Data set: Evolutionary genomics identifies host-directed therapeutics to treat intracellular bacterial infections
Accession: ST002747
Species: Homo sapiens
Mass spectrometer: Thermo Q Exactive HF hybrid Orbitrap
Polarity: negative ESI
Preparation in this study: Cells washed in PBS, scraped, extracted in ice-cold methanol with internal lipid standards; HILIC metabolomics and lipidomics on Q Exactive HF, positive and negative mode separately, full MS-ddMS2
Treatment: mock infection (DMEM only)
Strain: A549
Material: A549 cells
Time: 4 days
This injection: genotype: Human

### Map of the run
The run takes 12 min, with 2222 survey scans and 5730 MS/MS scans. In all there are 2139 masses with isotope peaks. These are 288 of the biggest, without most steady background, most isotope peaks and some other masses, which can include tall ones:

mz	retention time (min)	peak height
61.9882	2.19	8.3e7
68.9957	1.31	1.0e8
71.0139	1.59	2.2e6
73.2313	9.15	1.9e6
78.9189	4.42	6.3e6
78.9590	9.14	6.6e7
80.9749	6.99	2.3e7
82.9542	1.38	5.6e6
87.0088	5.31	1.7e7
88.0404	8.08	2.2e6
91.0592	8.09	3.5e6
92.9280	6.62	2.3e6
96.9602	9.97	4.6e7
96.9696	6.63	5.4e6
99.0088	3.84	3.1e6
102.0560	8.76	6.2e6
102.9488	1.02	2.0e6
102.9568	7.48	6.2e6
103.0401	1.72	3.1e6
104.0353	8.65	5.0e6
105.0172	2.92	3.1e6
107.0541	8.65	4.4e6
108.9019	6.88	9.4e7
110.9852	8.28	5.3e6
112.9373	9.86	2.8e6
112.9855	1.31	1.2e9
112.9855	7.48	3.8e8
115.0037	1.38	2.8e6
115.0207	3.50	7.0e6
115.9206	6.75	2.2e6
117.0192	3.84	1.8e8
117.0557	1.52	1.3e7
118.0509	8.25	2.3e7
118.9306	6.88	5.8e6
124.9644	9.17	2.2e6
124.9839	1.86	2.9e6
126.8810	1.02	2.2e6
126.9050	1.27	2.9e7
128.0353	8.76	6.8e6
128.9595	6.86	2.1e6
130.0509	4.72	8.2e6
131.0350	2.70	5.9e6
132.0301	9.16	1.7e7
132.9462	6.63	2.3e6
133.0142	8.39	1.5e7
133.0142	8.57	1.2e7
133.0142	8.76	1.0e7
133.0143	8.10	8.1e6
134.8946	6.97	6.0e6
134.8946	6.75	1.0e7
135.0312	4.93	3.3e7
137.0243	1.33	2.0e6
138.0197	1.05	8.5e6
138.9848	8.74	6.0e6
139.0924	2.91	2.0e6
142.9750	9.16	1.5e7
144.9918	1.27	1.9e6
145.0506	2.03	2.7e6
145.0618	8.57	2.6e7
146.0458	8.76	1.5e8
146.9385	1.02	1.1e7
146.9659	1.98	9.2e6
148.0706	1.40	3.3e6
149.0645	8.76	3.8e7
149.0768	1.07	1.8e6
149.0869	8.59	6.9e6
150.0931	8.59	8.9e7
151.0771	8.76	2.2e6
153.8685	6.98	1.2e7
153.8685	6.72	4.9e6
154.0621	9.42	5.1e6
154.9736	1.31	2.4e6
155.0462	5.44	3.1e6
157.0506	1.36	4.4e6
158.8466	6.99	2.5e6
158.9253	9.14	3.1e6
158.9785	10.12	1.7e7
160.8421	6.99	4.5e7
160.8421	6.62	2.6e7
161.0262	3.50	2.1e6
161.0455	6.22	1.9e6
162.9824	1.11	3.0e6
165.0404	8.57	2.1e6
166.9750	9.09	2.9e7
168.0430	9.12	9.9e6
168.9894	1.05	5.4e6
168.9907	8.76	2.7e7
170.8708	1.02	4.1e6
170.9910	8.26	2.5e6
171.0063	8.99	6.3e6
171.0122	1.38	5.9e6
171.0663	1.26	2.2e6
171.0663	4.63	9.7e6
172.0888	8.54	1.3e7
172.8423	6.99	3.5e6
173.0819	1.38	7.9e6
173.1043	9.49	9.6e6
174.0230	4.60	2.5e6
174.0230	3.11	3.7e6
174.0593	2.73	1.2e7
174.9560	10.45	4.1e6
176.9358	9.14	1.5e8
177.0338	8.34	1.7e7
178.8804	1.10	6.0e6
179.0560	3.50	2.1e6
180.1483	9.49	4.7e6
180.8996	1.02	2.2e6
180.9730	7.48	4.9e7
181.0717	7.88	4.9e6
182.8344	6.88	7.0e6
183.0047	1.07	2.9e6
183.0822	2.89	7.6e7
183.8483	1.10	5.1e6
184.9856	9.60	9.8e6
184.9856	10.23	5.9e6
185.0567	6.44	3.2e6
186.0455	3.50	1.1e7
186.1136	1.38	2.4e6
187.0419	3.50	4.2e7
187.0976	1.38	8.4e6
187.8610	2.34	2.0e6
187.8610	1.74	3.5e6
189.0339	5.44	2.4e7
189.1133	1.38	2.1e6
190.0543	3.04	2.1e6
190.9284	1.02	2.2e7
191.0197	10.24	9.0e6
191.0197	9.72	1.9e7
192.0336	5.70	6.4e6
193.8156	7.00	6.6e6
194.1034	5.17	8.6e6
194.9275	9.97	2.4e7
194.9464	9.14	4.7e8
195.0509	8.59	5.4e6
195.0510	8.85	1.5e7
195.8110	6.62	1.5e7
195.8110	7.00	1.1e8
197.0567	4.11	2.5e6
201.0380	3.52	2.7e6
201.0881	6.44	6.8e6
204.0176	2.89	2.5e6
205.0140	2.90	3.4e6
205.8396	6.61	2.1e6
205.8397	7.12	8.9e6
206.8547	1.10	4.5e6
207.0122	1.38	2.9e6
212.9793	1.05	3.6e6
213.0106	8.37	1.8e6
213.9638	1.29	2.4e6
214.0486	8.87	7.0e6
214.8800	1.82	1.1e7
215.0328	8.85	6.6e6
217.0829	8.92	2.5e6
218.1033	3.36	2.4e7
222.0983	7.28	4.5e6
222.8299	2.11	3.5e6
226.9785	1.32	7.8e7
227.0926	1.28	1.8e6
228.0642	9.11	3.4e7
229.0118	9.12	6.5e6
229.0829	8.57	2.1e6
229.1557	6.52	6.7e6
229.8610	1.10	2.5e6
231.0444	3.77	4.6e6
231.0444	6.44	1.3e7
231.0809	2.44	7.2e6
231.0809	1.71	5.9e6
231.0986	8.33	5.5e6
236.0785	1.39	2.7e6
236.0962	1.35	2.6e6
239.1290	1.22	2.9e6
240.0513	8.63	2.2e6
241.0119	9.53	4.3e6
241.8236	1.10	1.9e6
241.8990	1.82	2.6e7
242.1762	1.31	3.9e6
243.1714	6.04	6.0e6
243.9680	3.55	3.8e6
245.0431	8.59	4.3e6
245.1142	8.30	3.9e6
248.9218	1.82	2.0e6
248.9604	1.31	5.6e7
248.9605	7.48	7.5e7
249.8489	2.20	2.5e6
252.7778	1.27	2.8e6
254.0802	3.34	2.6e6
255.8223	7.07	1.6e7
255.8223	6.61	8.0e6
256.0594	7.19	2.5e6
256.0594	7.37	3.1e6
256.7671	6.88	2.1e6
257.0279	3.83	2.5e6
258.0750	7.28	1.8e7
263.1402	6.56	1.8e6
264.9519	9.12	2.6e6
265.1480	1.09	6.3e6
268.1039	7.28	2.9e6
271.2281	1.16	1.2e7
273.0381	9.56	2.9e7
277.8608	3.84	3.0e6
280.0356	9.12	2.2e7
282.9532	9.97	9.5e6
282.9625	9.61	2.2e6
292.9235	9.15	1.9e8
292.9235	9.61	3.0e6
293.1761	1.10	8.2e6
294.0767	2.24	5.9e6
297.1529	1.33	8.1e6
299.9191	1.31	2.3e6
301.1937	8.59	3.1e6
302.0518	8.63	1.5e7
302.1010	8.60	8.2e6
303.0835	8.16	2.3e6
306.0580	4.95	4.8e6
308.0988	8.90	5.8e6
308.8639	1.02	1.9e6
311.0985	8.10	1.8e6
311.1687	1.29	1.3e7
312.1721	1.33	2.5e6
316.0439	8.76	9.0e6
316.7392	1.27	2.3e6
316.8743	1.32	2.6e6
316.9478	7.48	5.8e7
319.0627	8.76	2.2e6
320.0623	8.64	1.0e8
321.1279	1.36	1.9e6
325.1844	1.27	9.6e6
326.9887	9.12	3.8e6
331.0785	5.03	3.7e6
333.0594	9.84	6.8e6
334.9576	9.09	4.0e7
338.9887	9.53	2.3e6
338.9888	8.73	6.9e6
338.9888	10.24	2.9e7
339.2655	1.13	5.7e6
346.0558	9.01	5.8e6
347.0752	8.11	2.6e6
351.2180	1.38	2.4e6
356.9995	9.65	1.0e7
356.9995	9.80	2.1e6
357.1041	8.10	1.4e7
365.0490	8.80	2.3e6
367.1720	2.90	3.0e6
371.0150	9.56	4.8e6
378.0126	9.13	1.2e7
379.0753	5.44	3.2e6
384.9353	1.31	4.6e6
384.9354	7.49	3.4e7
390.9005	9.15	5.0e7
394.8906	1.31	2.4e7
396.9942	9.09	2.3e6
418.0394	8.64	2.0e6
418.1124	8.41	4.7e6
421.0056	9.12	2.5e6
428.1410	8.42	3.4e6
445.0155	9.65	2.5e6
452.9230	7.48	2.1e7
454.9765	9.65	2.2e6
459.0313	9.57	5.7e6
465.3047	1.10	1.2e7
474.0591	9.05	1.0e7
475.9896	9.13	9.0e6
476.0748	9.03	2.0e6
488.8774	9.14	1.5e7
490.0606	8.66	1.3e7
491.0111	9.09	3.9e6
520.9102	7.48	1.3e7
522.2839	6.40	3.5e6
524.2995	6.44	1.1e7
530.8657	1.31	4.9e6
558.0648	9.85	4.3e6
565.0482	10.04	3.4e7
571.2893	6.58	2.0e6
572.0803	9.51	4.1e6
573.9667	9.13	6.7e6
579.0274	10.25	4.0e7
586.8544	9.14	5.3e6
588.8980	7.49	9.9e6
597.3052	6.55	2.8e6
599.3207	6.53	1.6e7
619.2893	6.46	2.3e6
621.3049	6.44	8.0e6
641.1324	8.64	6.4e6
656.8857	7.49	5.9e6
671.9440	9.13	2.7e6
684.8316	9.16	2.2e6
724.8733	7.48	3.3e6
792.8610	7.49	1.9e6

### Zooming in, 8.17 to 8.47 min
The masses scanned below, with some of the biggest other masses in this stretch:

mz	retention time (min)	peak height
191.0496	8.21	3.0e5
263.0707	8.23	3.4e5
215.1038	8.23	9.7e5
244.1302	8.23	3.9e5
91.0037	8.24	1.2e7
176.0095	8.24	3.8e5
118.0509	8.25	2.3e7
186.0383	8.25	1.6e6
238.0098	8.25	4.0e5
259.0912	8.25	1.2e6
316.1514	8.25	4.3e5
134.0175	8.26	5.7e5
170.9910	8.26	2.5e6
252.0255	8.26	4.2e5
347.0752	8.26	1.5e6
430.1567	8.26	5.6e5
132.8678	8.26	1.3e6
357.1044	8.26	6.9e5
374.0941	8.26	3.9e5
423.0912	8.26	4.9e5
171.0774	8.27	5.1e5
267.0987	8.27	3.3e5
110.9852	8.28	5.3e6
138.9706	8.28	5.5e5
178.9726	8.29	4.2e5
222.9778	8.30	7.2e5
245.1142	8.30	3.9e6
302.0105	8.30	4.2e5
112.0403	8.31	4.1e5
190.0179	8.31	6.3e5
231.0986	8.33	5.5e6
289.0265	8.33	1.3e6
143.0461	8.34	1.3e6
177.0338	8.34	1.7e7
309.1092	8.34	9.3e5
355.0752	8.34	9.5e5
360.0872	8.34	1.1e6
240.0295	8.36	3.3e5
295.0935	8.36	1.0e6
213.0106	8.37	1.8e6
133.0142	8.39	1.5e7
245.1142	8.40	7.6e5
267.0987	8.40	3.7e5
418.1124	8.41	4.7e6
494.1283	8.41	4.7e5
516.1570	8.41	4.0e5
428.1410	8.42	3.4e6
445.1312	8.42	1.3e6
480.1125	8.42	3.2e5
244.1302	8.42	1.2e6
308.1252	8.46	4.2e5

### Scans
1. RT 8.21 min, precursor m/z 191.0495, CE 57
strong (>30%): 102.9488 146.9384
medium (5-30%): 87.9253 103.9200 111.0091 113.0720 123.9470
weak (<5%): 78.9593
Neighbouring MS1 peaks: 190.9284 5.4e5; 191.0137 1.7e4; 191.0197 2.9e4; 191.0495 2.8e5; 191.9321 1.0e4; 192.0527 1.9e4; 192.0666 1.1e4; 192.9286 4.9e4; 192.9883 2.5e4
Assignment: Formula: undetermined. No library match. The spectrum may be mixed.

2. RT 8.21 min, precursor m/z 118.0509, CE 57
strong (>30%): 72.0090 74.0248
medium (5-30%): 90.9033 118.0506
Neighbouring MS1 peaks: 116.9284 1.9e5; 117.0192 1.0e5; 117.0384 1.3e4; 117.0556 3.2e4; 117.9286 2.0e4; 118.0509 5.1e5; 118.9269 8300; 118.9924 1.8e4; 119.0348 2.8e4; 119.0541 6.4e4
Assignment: Ion C4H8NO3-, likely [M-H]- of C4H9NO3; structure open.
Peak assignments: 72.0090: C2H2NO2- loss of C2H6O; 74.0248: C2H4NO2- loss of C2H4O; 118.0506: C4H8NO3- precursor
Possible structures for C4H9NO3 [M-H]- (probability): threonine, CC(O)C(N)C(=O)O, p=0.38; 2,3-dihydroxybutanamide, CC(O)C(O)C(N)=O, p=0.28; O-methylserine, COCC(N)C(=O)O, p=0.14; none of these, p=0.20

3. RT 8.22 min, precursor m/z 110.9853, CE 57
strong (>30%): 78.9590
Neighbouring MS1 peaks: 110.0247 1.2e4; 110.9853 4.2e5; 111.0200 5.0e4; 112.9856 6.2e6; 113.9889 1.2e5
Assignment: Ion CH4O4P-, likely [M-H]- of CH5O4P; structure open. A better scan would help confirm this.
Peak assignments: 78.9590: O3P- loss of CH4O
Possible structures for CH5O4P [M-H]- (probability): Methyl dihydrogen phosphate, COP(=O)(O)O, p=0.42; (Hydroxymethyl)phosphonic acid, O=P(O)(O)CO, p=0.14; none of these, p=0.44

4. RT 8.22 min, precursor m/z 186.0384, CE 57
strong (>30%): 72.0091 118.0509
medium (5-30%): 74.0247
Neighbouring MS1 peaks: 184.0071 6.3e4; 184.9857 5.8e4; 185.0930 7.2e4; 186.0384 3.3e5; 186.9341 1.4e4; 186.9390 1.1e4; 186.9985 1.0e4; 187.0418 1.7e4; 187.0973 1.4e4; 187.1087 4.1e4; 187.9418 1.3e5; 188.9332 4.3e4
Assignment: Appears at about the same time as scan 2, and together they fit one molecule, C4H9NO3, as [M-H]- there and [M-H+HCOONa]- here. So this ion is probably C5H9NNaO5-.
Peak assignments: 72.0091: C2H2NO2-; 74.0247: C2H4NO2-; 118.0509: C4H8NO3- loss of CHNaO2

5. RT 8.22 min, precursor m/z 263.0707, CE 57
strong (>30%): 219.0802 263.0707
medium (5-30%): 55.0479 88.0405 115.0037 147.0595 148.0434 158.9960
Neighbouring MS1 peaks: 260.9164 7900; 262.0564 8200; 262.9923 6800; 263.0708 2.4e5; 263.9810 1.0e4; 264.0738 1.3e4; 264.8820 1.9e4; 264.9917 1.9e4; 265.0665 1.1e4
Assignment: Likely Methionyl-Aspartate, CSCCC(N)C(=O)NC(CC(=O)O)C(=O)O or a close isomer (C9H16N2O5S, [M-H]-).
Peak assignments: 88.0405: C3H6NO2-; 115.0037: C4H3O4-; 147.0595: C5H11N2OS-; 148.0434: C5H10NO2S-; 219.0802: C8H15N2O3S- loss of CO2; 263.0707: C9H15N2O5S- precursor

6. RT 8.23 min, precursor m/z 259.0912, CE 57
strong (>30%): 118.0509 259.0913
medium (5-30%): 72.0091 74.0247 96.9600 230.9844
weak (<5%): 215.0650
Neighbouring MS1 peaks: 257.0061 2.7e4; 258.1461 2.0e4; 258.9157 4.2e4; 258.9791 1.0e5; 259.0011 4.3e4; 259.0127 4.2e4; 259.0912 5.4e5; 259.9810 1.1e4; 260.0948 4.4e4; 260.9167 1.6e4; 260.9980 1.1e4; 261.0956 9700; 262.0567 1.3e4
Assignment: Comes out with scan 2, and the two masses fit one molecule, C4H9NO3, as [M-H]- there and [2M+Na-2H]- here. Without that clue: Formula: undetermined. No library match.

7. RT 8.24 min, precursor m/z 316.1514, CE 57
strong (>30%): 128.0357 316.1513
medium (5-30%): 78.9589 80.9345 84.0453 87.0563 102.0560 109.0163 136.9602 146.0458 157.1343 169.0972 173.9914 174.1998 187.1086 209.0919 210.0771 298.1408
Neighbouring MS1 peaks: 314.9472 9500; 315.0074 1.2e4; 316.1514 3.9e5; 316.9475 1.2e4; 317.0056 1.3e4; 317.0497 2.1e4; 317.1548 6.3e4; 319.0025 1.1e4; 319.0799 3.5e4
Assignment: Ion C13H22N3O6-, likely [M-H]- of C13H23N3O6; structure open.
Peak assignments: 84.0453: C4H6NO-; 87.0563: C3H7N2O-; 102.0560: C4H8NO2-; 109.0163: C5H3NO2-•; 128.0357: C5H6NO3-; 146.0458: C5H8NO4-; 157.1343: C8H17N2O-; 173.9914: C4H2N2O6-•; 187.1086: C8H15N2O3-; 210.0771: C10H12NO4-; 298.1408: C13H20N3O5- loss of H2O; 316.1513: C13H22N3O6- precursor
Possible structures for C13H23N3O6 [M-H]- (probability): Ala-Val-Glu, CC(N)C(=O)NC(C(=O)NC(CCC(=O)O)C(=O)O)C(C)C, p=0.46; none of these, p=0.54

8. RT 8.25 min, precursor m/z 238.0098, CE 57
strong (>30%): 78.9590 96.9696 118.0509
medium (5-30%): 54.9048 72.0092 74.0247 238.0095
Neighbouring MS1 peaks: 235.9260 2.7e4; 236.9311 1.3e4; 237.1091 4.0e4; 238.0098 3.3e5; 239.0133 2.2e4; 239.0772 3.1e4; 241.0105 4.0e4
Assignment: Formula: undetermined. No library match.

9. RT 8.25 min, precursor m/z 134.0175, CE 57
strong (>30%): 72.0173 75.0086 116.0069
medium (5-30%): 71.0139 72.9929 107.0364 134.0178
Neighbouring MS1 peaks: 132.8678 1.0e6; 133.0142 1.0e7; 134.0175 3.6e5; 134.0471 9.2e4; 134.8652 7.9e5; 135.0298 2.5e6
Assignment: Ion formula C4H5O5-; adduct and structure open. What was isolated is the M+1 isotope of that ion.

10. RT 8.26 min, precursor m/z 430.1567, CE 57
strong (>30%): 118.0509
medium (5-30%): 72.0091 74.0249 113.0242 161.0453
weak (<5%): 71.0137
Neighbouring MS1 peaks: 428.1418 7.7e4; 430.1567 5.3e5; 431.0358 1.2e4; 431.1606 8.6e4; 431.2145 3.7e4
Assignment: Ion formula probably C15H28NO13-.
Peak assignments: 71.0137: C3H3O2-; 72.0091: C2H2NO2-; 74.0249: C2H4NO2-; 113.0242: C5H5O3-; 118.0509: C4H8NO3-; 161.0453: C6H9O5-

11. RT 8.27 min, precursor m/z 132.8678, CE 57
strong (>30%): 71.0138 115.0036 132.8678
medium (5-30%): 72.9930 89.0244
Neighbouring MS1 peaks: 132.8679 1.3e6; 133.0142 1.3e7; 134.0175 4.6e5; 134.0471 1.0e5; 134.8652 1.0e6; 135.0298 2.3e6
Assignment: Formula: undetermined. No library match. The spectrum may be mixed.

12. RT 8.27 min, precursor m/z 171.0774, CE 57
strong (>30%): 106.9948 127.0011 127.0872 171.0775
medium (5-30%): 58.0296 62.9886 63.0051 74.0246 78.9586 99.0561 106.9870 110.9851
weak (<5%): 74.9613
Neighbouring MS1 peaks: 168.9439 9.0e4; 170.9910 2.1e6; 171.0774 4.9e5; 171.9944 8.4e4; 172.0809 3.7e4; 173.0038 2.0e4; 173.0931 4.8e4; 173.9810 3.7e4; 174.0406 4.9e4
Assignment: Ion formula C7H11N2O3-; adduct and structure open. This ion alone may not settle the call. The spectrum may be mixed.

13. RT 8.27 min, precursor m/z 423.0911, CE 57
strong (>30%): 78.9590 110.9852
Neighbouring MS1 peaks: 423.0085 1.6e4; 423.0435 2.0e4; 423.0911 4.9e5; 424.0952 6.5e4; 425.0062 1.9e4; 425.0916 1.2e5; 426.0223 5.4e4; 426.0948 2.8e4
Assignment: Ion formula probably C12H24O14P-.
Peak assignments: 78.9590: O3P-; 110.9852: CH4O4P-

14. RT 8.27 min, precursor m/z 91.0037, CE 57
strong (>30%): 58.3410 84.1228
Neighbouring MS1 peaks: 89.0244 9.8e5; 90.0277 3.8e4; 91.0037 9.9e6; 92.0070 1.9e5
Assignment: Ion formula probably C2H3O4-. A better scan would help confirm this. Some main peaks are unassigned, so the spectrum may be mixed.

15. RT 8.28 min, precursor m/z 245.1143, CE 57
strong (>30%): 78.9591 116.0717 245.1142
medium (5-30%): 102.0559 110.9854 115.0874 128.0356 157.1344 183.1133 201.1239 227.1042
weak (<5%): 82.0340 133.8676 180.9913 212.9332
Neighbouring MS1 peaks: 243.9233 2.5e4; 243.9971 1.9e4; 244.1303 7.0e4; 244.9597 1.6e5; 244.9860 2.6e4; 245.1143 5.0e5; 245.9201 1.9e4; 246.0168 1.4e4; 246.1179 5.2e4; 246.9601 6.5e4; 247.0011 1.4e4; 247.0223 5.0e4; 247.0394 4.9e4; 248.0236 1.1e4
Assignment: Likely Val-Glu, CC(C)C(N)C(=O)NC(CCC(=O)O)C(=O)O or a close isomer (C10H18N2O5, [M-H]-).
Peak assignments: 102.0559: C4H8NO2-; 115.0874: C5H11N2O-; 116.0717: C5H10NO2-; 128.0356: C5H6NO3-; 157.1344: C8H17N2O- loss of C2O4; 183.1133: C9H15N2O2- loss of CH2O3; 201.1239: C9H17N2O3- loss of CO2; 227.1042: C10H15N2O4- loss of H2O; 245.1142: C10H17N2O5- precursor

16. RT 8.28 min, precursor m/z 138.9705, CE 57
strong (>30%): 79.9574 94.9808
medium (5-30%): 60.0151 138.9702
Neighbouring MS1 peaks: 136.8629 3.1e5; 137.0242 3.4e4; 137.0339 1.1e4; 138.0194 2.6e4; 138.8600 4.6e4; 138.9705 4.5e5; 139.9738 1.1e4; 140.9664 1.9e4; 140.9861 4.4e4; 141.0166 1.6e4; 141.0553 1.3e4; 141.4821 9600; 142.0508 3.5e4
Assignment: Likely Sulfoacetic acid, O=C(O)CS(=O)(=O)O (C2H4O5S, [M-H]-).
Peak assignments: 94.9808: CH3O3S- loss of CO2; 138.9702: C2H3O5S- precursor
Possible structures for C2H4O5S [M-H]- (probability): Sulfoacetic acid, O=C(O)CS(=O)(=O)O, p=0.80; none of these, p=0.20

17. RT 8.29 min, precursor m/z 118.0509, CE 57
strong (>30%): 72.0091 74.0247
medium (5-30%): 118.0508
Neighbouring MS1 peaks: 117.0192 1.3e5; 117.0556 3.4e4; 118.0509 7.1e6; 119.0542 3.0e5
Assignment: [M-H]- of C4H9NO3: threonine, CC(O)C(N)C(=O)O.
Peak assignments: 72.0091: C2H2NO2- loss of C2H6O; 74.0247: C2H4NO2- glycinate; 118.0508: C4H8NO3- precursor
Possible structures for C4H9NO3 [M-H]- (probability): threonine, CC(O)C(N)C(=O)O, p=0.93; none of these, p=0.07

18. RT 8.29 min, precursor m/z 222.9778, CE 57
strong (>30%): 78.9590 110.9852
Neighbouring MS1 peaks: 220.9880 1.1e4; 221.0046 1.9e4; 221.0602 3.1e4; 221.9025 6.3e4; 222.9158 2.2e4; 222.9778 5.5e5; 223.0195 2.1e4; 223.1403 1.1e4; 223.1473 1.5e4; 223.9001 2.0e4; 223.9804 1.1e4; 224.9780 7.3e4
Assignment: Appears at about the same time as scan 3, and the two masses fit one molecule, CH5O4P, as [M-H]- there and [2M-H]- here. From this scan alone: Likely inorganic or metal-containing ion.

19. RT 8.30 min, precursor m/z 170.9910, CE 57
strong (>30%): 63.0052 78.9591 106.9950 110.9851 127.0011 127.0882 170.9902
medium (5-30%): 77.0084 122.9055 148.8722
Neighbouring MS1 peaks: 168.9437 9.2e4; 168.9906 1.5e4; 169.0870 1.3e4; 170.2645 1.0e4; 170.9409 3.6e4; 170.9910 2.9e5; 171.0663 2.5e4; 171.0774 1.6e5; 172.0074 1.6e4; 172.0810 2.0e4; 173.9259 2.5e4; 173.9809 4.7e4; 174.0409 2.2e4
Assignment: Ion formula C4H2F3O4-; adduct and structure open. A better scan would help confirm this.

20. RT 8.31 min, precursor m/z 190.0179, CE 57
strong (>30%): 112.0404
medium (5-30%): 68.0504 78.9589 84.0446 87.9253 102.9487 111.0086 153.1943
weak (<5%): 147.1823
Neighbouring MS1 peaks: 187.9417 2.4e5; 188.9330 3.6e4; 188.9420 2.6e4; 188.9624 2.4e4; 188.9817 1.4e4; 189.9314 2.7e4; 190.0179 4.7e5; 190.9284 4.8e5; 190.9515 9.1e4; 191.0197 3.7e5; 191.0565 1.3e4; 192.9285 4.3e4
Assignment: Formula: undetermined. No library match.

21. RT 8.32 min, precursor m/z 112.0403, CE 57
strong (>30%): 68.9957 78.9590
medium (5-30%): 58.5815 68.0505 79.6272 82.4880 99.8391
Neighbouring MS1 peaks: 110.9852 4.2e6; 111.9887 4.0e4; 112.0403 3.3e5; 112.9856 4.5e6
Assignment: Ion formula probably C5H6NO2-. Some main peaks are unassigned, so the spectrum may be mixed.

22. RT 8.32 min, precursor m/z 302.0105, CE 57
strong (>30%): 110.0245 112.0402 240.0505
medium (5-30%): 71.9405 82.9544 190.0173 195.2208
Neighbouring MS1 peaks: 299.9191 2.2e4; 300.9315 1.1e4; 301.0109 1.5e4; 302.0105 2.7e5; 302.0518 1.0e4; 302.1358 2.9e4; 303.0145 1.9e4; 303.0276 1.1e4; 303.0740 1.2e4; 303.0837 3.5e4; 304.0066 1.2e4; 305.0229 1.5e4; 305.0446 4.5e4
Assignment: Formula: undetermined. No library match.

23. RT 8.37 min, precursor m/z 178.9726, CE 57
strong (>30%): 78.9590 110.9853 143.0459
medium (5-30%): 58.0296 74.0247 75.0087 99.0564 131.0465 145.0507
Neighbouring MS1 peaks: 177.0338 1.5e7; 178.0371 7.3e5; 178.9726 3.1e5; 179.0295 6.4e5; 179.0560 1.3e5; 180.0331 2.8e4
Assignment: Elutes with scan 3, and together they fit one molecule, CH5O4P, as [M-H]- there and [M-H+HCOONa]- here. That would make the ion C2H5NaO6P-.
Peak assignments: 75.0087: C2H3O3-; 78.9590: O3P-; 110.9853: CH4O4P- loss of CHNaO2

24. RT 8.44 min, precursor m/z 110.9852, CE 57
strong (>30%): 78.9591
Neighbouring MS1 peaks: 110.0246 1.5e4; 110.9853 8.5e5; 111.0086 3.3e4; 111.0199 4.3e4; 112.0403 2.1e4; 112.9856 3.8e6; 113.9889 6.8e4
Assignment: Ion CH4O4P-, likely [M-H]- of CH5O4P; structure open. A better scan would help confirm this.
Peak assignments: 78.9591: O3P- loss of CH4O
Possible structures for CH5O4P [M-H]- (probability): Methyl dihydrogen phosphate, COP(=O)(O)O, p=0.42; (Hydroxymethyl)phosphonic acid, O=P(O)(O)CO, p=0.16; none of these, p=0.42

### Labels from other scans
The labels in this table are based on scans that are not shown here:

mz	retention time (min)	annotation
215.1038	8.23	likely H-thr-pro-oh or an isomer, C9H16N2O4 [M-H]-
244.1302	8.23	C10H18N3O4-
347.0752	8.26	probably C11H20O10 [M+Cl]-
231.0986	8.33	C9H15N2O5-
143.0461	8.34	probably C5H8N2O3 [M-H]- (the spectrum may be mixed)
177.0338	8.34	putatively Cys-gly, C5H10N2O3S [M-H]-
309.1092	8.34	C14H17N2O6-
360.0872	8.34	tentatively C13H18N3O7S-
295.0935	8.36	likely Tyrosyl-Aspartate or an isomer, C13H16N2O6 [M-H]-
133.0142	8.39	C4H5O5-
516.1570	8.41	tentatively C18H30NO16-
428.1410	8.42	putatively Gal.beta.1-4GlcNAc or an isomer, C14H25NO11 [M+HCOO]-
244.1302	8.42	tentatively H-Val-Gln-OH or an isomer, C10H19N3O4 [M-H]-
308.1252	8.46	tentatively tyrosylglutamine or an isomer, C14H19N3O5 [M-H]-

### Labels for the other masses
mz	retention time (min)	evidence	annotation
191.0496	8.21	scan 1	unknown
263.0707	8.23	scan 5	likely Methionyl-Aspartate or an isomer, C9H16N2O5S [M-H]-
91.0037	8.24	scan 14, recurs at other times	tentatively C2H3O4- (the spectrum may be mixed) (perhaps background, or a peak's tail)
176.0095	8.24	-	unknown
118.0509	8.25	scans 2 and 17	threonine, C4H9NO3 [M-H]-
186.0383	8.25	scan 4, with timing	probably [M-H+HCOONa]- of the molecule that gives 118.0509 (threonine)
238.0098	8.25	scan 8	unknown
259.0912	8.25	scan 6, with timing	probably [2M+Na-2H]- of the molecule that gives 118.0509 (threonine)
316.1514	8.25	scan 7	probably C13H23N3O6 [M-H]-
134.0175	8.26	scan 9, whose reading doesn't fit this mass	unknown
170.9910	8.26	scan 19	probably C4H2F3O4-
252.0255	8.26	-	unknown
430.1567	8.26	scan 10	tentatively C15H28NO13-
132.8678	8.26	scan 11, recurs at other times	unknown (perhaps background, or a peak's tail)
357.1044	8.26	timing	probably [M+HCOO]- of the molecule that gives 347.0752 (C11H20O10)
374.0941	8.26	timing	probably [M+NO3]- of the molecule that gives 347.0752 (C11H20O10)
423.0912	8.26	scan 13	tentatively C12H24O14P-
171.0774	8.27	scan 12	probably C7H11N2O3- (the spectrum may be mixed)
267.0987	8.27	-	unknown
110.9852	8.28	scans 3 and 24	probably CH5O4P [M-H]-
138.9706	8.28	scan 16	likely Sulfoacetic acid, C2H4O5S [M-H]-
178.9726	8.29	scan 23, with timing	probably [M-H+HCOONa]- of the molecule that gives 110.9852 (CH5O4P)
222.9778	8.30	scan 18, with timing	probably [2M-H]- of the molecule that gives 110.9852 (CH5O4P)
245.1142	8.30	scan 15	likely Val-Glu or an isomer, C10H18N2O5 [M-H]-
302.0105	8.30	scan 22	unknown
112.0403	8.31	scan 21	tentatively C5H6NO2- (the spectrum may be mixed)
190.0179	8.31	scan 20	unknown
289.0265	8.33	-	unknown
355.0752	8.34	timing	probably [2M-H]- of the molecule that gives 177.0338 (putatively Cys-gly)
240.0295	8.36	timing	probably [M+NO3]- of the molecule that gives 177.0338 (putatively Cys-gly)
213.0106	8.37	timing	probably [M+Cl]- of the molecule that gives 177.0338 (putatively Cys-gly)
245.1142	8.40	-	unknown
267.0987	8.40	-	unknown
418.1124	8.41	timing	probably [M+Cl]- of the molecule that gives 428.1410 (putatively Gal.beta.1-4GlcNAc or an isomer)
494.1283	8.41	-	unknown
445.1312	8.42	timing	probably [M+NO3]- of the molecule that gives 428.1410 (putatively Gal.beta.1-4GlcNAc or an isomer)
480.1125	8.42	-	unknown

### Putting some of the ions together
- At 8.25 min, 3 masses probably come from one molecule, threonine (C4H9NO3): 118.0509 [M-H]-, 186.0383 [M-H+HCOONa]- and 259.0912 [2M+Na-2H]-.
- At 8.26 min, 3 masses probably come from one molecule, C11H20O10: 347.0752 [M+Cl]-, 357.1044 [M+HCOO]- and 374.0941 [M+NO3]-.
- At 8.28 min, 3 masses probably come from one molecule, CH5O4P: 110.9852 [M-H]-, 178.9726 [M-H+HCOONa]- and 222.9778 [2M-H]-.
- At 8.34 min, 4 masses probably come from one molecule, putatively Cys-gly (C5H10N2O3S): 177.0338 [M-H]-, 213.0106 [M+Cl]-, 240.0295 [M+NO3]- and 355.0752 [2M-H]-.
- At 8.42 min, 3 masses probably come from one molecule, putatively Gal.beta.1-4GlcNAc or an isomer (C14H25NO11): 428.1410 [M+HCOO]-, 418.1124 [M+Cl]- and 445.1312 [M+NO3]-.